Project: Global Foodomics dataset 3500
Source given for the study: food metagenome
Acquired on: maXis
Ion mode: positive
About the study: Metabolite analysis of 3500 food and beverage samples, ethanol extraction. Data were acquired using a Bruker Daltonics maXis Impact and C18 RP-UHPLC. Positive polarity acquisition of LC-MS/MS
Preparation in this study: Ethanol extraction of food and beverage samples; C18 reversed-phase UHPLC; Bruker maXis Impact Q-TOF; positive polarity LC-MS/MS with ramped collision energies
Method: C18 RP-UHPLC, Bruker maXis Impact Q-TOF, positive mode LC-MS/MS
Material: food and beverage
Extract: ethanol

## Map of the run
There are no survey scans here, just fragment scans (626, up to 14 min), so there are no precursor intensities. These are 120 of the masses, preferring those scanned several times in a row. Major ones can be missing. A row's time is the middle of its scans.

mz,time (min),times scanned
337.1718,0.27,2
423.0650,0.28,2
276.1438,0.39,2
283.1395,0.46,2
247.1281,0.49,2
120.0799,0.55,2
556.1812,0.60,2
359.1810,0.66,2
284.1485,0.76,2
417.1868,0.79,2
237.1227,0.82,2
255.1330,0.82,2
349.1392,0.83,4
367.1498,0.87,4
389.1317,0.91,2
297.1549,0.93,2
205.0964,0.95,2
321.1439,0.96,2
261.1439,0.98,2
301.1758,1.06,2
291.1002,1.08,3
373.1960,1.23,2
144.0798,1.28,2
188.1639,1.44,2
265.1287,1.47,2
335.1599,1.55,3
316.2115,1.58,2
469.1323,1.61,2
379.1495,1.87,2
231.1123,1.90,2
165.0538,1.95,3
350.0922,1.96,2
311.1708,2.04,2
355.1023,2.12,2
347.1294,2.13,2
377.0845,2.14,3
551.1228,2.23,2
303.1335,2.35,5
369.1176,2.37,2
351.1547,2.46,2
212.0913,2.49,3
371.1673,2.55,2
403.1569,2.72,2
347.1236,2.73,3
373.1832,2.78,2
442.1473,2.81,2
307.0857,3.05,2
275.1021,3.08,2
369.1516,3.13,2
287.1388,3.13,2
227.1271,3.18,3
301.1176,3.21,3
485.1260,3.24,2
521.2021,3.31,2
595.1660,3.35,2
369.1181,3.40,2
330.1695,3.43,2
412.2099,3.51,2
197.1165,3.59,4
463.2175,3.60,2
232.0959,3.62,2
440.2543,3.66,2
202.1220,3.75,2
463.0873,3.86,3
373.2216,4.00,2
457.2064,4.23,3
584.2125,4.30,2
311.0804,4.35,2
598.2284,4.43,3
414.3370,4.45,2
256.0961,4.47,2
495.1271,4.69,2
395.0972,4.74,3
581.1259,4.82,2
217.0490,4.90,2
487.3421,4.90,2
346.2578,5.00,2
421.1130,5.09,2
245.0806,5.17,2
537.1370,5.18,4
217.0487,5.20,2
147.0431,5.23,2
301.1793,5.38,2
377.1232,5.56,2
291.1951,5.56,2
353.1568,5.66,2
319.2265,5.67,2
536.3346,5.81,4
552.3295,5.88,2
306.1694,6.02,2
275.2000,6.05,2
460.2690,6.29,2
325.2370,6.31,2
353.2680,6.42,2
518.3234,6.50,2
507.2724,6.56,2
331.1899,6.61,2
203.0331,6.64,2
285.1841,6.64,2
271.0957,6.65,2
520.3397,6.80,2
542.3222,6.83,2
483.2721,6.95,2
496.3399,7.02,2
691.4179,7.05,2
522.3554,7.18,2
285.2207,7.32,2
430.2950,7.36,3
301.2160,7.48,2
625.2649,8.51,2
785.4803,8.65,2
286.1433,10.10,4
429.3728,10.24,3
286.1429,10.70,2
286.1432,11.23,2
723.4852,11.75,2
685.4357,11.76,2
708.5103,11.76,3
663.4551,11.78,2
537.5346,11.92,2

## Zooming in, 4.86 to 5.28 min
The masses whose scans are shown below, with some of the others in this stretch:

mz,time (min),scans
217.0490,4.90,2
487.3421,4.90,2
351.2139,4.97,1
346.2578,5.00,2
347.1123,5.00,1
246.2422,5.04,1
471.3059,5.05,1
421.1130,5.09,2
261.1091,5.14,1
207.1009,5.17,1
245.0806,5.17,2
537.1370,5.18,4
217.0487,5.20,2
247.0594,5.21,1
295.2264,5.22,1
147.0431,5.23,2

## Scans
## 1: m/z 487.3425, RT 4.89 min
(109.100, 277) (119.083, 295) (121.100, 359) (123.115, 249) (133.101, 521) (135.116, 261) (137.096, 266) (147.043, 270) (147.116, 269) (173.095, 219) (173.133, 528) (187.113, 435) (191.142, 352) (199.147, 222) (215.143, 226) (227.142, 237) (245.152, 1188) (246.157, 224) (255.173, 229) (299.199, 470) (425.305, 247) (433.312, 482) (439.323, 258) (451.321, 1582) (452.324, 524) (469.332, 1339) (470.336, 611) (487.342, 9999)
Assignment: Likely formula C30H46O5 ([M+H]+, ion C30H47O5+).
Annotated peaks: 487.342: C30H47O5+ (precursor); 451.321: C30H43O3+ loss of 2 H2O; 425.305: C28H41O3+ loss of C2H6O2; 299.199: C20H27O2+; 255.173: C18H23O+; 245.152: C16H21O2+; 227.142: C16H19O+; 215.143: C15H19O+; 199.147: C15H19+; 191.142: C13H19O+; 173.133: C13H17+; 173.095: C12H13O+; 147.116: C11H15+; 147.043: C9H7O2+; 137.096: C9H13O+; 135.116: C10H15+; 133.101: C10H13+; 123.115: C9H15+; 121.100: C9H13+; 109.100: C8H13+

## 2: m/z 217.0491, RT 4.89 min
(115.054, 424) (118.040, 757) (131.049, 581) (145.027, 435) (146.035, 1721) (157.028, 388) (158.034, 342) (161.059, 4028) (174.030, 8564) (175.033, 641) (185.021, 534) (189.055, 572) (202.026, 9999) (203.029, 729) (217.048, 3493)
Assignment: [M+H]+ of C12H8O4; probably Bergapten, COc1c2ccoc2cc2oc(=O)ccc12 or a near isomer. Likely class: Coumarins and derivatives.
Annotated peaks: 217.048: C12H9O4+ (precursor); 202.026: C11H6O4+•; 189.055: C11H9O3+ loss of CO; 174.030: C10H6O3+•; 161.059: C10H9O2+ loss of C2O2; 146.035: C9H6O2+•; 145.027: C9H5O2+ loss of C3H4O2; 131.049: C9H7O+ loss of C3H2O3; 115.054: C9H7+
Structure candidates for C12H8O4 [M+H]+, most likely first: Bergapten, COc1c2ccoc2cc2oc(=O)ccc12 0.45; methoxsalen, COc1c2occc2cc2ccc(=O)oc12 0.06; 4-methoxyfuro[2,3-f]chromen-7-one, COc1cc2oc(=O)ccc2c2occc12 0.06; none of these 0.43

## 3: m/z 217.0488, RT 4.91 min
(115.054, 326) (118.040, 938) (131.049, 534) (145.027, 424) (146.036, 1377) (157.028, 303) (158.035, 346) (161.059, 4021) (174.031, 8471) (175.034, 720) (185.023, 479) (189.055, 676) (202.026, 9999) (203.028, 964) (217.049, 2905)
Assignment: [M+H]+ of C12H8O4; probably Bergapten, COc1c2ccoc2cc2oc(=O)ccc12 or a near isomer. Likely class: Coumarins and derivatives.
Annotated peaks: 217.049: C12H9O4+ (precursor); 202.026: C11H6O4+•; 174.031: C10H6O3+•; 161.059: C10H9O2+ loss of C2O2; 146.036: C9H6O2+•; 145.027: C9H5O2+ loss of C3H4O2; 131.049: C9H7O+ loss of C3H2O3
Structure candidates for C12H8O4 [M+H]+, most likely first: Bergapten, COc1c2ccoc2cc2oc(=O)ccc12 0.45; methoxsalen, COc1c2occc2cc2ccc(=O)oc12 0.06; 4-methoxyfuro[2,3-f]chromen-7-one, COc1cc2oc(=O)ccc2c2occc12 0.06; none of these 0.43

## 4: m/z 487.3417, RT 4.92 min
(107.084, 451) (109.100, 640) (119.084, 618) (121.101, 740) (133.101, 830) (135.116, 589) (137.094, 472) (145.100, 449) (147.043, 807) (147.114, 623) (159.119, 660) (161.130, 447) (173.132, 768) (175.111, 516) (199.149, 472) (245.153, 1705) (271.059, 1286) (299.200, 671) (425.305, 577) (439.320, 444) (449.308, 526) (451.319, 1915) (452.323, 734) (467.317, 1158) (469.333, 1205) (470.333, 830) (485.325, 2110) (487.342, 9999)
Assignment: Likely formula C30H46O5 ([M+H]+, ion C30H47O5+).
Annotated peaks: 487.342: C30H47O5+ (precursor); 470.333: C30H46O4+•; 451.319: C30H43O3+ loss of 2 H2O; 439.320: C29H43O3+ loss of CH4O2; 425.305: C28H41O3+ loss of C2H6O2; 299.200: C20H27O2+; 245.153: C16H21O2+; 175.111: C12H15O+; 173.132: C13H17+; 161.130: C12H17+; 147.043: C9H7O2+; 145.100: C11H13+; 137.094: C9H13O+; 135.116: C10H15+; 133.101: C10H13+; 121.101: C9H13+; 119.084: C9H11+; 109.100: C8H13+; 107.084: C8H11+

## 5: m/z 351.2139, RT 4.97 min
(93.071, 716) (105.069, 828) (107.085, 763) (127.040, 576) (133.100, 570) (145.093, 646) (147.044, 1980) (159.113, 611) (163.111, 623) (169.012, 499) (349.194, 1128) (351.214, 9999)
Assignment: Best ion formula, uncertain: C18H32NaO5+. This scan alone may not settle the call.
Annotated peaks: 351.214: C18H32NaO5+ (precursor); 163.111: C11H15O+; 147.044: C9H7O2+; 133.100: C10H13+; 107.085: C8H11+; 105.069: C8H9+

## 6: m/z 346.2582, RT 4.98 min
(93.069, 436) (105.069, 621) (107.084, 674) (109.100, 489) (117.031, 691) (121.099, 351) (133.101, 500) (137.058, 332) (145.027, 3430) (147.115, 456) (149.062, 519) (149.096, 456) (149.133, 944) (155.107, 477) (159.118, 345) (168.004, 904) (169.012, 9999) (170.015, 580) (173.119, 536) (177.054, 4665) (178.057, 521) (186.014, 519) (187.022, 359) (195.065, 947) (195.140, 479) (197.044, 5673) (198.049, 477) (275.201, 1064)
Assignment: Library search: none. No confident formula. Small ions: 149.133 C11H17+, 133.101 C10H13+, 105.069 C8H9+.

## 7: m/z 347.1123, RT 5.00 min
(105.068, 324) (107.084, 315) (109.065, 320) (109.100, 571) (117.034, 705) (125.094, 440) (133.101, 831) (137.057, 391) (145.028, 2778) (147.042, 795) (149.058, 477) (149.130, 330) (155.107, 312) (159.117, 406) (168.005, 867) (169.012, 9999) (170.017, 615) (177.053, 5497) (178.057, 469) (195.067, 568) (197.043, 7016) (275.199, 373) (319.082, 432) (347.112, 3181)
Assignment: Likely formula C18H18O7 ([M+H]+, ion C18H19O7+). Likely class: Flavonoids.
Annotated peaks: 347.112: C18H19O7+ (precursor); 319.082: C16H15O7+ loss of C2H4; 197.043: C9H9O5+; 177.053: C10H9O3+; 169.012: C7H5O5+; 159.117: C12H15+; 149.058: C9H9O2+; 147.042: C9H7O2+; 145.028: C9H5O2+; 133.101: C10H13+; 125.094: C8H13O+; 117.034: C8H5O+; 109.100: C8H13+

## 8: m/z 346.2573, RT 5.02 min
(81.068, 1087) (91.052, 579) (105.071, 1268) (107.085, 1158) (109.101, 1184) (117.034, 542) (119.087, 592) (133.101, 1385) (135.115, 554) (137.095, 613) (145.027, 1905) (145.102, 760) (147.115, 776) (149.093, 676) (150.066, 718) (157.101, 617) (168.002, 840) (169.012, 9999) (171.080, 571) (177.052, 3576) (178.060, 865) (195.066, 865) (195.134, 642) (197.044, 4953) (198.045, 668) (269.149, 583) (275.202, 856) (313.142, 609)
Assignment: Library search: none. No confident formula. Small ions: 157.101 C12H13+, 133.101 C10H13+, 109.101 C8H13+, 107.085 C8H11+, 105.071 C8H9+.

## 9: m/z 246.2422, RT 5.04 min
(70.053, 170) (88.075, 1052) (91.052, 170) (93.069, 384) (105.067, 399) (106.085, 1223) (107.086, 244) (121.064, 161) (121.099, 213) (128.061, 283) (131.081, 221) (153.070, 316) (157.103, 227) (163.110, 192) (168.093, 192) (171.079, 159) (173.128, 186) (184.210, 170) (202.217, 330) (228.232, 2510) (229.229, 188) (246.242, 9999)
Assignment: Ion formula C14H32NO2+; adduct and structure open.
Annotated peaks: 246.242: C14H32NO2+ (precursor); 228.232: C14H30NO+ loss of H2O; 106.085: C4H12NO2+; 93.069: C7H9+; 88.075: C4H10NO+

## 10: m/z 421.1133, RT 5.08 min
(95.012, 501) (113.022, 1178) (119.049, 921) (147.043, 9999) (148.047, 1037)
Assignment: Likely formula C20H20O10 ([M+H]+, ion C20H21O10+). Likely class: Cinnamic acids and derivatives.
Annotated peaks: 147.043: C9H7O2+; 119.049: C8H7O+; 113.022: C5H5O3+; 95.012: C5H3O2+
Structure candidates for C20H20O10 [M+H]+, most likely first: O=C(C=Cc1ccc(O)cc1)OCC1OC(Oc2coccc2=O)C(O)C(O)C1O (in silico) 0.18; none of these 0.82

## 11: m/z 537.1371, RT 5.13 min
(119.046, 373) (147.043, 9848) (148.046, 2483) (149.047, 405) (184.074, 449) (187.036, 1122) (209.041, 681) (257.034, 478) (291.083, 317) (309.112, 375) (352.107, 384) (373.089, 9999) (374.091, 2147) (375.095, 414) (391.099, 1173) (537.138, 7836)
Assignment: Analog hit: 2-({6-O-[(2E)-3-(4-Hydroxyphenyl)-2-propenoyl]-beta-D-glucopyranosyl}oxy)-3-phenylacrylic acid | O=C(C=Cc1ccc(O)cc1)OCC1OC(OC(=Cc2ccccc2)C(=O)O)C(O)C(O)C1O | [M+Na]+ | delta +42.0106 | +C2H2O. So [M+Na]+ of C26H26O11. The scaffold is a hypothesis.
Annotated peaks: 537.138: C26H26NaO11+ (precursor); 209.041: C8H10NaO5+; 187.036: C9H8NaO3+; 147.043: C9H7O2+; 119.046: C6H8NaO+

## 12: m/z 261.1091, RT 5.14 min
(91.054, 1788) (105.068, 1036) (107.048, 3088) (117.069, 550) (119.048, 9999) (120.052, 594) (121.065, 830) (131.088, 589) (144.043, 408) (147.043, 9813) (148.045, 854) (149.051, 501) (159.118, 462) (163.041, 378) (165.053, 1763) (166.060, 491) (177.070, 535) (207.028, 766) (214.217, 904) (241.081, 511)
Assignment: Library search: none. No confident formula. Small ions: 121.065 C8H9O+, 117.069 C9H9+, 91.054 C7H7+.

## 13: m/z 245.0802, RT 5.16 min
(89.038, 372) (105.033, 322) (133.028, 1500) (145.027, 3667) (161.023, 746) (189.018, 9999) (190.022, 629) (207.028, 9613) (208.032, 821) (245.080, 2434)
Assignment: Likely formula C14H12O4 ([M+H]+, ion C14H13O4+). Likely class: Coumarins and derivatives.
Annotated peaks: 245.080: C14H13O4+ (precursor); 161.023: C9H5O3+ loss of C5H8O; 145.027: C9H5O2+; 133.028: C8H5O2+
Structure candidates for C14H12O4 [M+H]+, most likely first: 2,2-dimethyl-3H-pyrano[2,3-f]chromene-4,8-dione, CC1(C)CC(=O)c2ccc3oc(=O)ccc3c2O1 0.11; Graveolone, CC1(C)CC(=O)c2cc3ccc(=O)oc3cc2O1 0.05; CC1(C)CC(=O)c2c(ccc3ccc(=O)oc23)O1 (in silico) 0.05; none of these 0.79

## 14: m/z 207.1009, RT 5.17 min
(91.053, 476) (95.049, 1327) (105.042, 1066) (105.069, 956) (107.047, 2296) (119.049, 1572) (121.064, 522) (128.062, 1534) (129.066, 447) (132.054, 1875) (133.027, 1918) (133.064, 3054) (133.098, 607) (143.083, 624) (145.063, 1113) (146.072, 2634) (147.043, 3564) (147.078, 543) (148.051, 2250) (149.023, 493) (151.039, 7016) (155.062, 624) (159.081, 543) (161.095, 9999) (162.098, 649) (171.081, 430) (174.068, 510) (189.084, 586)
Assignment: Ion formula C12H15O3+; adduct and structure open.
Annotated peaks: 161.095: C11H13O+ loss of CH2O2; 151.039: C8H7O3+ loss of C4H8; 149.023: C8H5O3+ loss of C4H10; 148.051: C9H8O2+•; 147.043: C9H7O2+ loss of C3H8O; 146.072: C10H10O+•; 145.063: C10H9O+ loss of C2H6O2; 133.064: C9H9O+ loss of C3H6O2; 133.027: C8H5O2+ loss of C4H10O; 128.062: C10H8+•; 121.064: C8H9O+ loss of C4H6O2; 119.049: C8H7O+ loss of C4H8O2; 107.047: C7H7O+; 105.069: C8H9+; 95.049: C6H7O+; 91.053: C7H7+

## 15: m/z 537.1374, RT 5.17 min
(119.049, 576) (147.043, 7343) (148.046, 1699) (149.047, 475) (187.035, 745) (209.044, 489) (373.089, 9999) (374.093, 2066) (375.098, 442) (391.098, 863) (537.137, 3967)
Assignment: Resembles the [M+Na]+ spectrum of 2-({6-O-[(2E)-3-(4-Hydroxyphenyl)-2-propenoyl]-beta-D-glucopyranosyl}oxy)-3-phenylacrylic acid (O=C(C=Cc1ccc(O)cc1)OCC1OC(OC(=Cc2ccccc2)C(=O)O)C(O)C(O)C1O, m/z 495.1262); the precursor differs by +C2H2O. So [M+Na]+ of C26H26O11. The formula is firmer than the structure.
Annotated peaks: 537.137: C26H26NaO11+ (precursor); 209.044: C10H9O5+; 187.035: C9H8NaO3+; 147.043: C9H7O2+; 119.049: C8H7O+

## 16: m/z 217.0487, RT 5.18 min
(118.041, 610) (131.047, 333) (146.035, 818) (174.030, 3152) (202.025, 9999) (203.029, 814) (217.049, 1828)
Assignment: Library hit: Bergapten; C12H8O4; [M+H]+; c12ccoc1cc1oc(=O)ccc1c2OC. The spectrum does not separate it from Isobergaptene (COc1cc2occc2c2oc(=O)ccc12). Compound class: Phenylpropanoids and polyketides / Coumarins and derivatives.
Annotated peaks: 217.049: C12H9O4+ (precursor); 202.025: C11H6O4+•; 174.030: C10H6O3+•; 131.047: C9H7O+ loss of C3H2O3

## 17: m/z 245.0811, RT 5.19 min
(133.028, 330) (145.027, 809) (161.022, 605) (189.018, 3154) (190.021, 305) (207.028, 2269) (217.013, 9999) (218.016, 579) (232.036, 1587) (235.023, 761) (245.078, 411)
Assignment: Likely formula C14H12O4 ([M+H]+, ion C14H13O4+). Much of the strong signal is not assigned to this ion.

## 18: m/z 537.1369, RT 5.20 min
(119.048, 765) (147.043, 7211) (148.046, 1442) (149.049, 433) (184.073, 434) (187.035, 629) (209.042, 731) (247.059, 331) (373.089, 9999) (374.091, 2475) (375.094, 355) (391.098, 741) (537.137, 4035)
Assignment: Level 3: related to the [M+Na]+ ion of 2-({6-O-[(2E)-3-(4-Hydroxyphenyl)-2-propenoyl]-beta-D-glucopyranosyl}oxy)-3-phenylacrylic acid, O=C(C=Cc1ccc(O)cc1)OCC1OC(OC(=Cc2ccccc2)C(=O)O)C(O)C(O)C1O, with +C2H2O (+42.0106 Da). Likely C26H26O11, observed as [M+Na]+. The link is tentative.
Annotated peaks: 537.137: C26H26NaO11+ (precursor); 187.035: C9H8NaO3+; 147.043: C9H7O2+; 119.048: C8H7O+

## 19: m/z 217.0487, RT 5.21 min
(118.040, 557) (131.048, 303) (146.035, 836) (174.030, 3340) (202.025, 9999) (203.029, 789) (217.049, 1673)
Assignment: [M+H]+ of C12H8O4; probably Bergapten, COc1c2ccoc2cc2oc(=O)ccc12 or a near isomer. Likely class: Coumarins and derivatives.
Annotated peaks: 217.049: C12H9O4+ (precursor); 202.025: C11H6O4+•; 174.030: C10H6O3+•
Structure candidates for C12H8O4 [M+H]+, most likely first: Bergapten, COc1c2ccoc2cc2oc(=O)ccc12 0.46; methoxsalen, COc1c2occc2cc2ccc(=O)oc12 0.06; 4-methoxyfuro[2,3-f]chromen-7-one, COc1cc2oc(=O)ccc2c2occc12 0.06; none of these 0.42

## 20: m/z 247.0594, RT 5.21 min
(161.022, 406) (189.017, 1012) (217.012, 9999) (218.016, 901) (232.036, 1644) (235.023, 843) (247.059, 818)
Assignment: C13H10O5, seen as [M+H]+. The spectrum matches Isopimpinellin, COc1c2ccoc2c(OC)c2oc(=O)ccc12 (MSI level 2). Class: Coumarins and derivatives.
Annotated peaks: 247.059: C13H11O5+ (precursor); 232.036: C12H8O5+•; 161.022: C9H5O3+ loss of C4H6O2

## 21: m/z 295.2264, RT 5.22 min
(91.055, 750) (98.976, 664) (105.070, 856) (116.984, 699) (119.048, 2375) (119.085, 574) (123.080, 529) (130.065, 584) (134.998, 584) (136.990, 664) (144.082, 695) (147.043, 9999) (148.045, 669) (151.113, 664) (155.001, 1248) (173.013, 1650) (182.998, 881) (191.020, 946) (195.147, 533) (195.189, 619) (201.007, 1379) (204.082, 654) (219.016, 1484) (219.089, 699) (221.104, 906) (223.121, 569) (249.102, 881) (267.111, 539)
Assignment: Best ion formula, uncertain: C18H31O3+.

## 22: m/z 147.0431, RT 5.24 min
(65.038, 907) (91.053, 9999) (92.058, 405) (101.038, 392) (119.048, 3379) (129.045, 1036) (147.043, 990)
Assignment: Ion formula C9H7O2+; adduct and structure open.
Annotated peaks: 147.043: C9H7O2+ (precursor); 119.048: C8H7O+ loss of CO; 91.053: C7H7+ loss of C2O2; 65.038: C5H5+ loss of C4H2O2

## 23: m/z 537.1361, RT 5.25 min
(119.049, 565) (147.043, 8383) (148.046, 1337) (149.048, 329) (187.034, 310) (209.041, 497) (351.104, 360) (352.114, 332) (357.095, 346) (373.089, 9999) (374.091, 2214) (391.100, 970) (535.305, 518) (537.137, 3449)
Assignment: Level 3: related to the [M+Na]+ ion of 2-({6-O-[(2E)-3-(4-Hydroxyphenyl)-2-propenoyl]-beta-D-glucopyranosyl}oxy)-3-phenylacrylic acid, O=C(C=Cc1ccc(O)cc1)OCC1OC(OC(=Cc2ccccc2)C(=O)O)C(O)C(O)C1O, with +C2H2O (+42.0106 Da). Ion C26H26NaO11+, neutral C26H26O11. The link is tentative.
Annotated peaks: 537.137: C26H26NaO11+ (precursor); 209.041: C8H10NaO5+; 147.043: C9H7O2+; 119.049: C8H7O+

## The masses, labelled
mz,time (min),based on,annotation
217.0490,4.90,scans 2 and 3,"likely Bergapten or an isomer, C12H8O4 [M+H]+"
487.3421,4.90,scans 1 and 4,probably C30H46O5 [M+H]+
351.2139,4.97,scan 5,tentatively C18H32NaO5+
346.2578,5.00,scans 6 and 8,unlabelled
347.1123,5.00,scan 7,probably C18H18O7 [M+H]+
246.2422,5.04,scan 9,C14H32NO2+
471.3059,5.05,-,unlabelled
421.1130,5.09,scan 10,probably C20H20O10 [M+H]+
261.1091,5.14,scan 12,unlabelled
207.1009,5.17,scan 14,C12H15O3+
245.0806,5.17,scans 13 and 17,probably C14H12O4 [M+H]+
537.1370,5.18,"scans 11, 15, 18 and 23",probably C26H26O11 [M+Na]+
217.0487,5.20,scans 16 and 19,"putatively Bergapten or an isomer, C12H8O4 [M+H]+"
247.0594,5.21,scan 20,"putatively Isopimpinellin, C13H10O5 [M+H]+"
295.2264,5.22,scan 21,tentatively C18H31O3+
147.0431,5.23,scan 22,C9H7O2+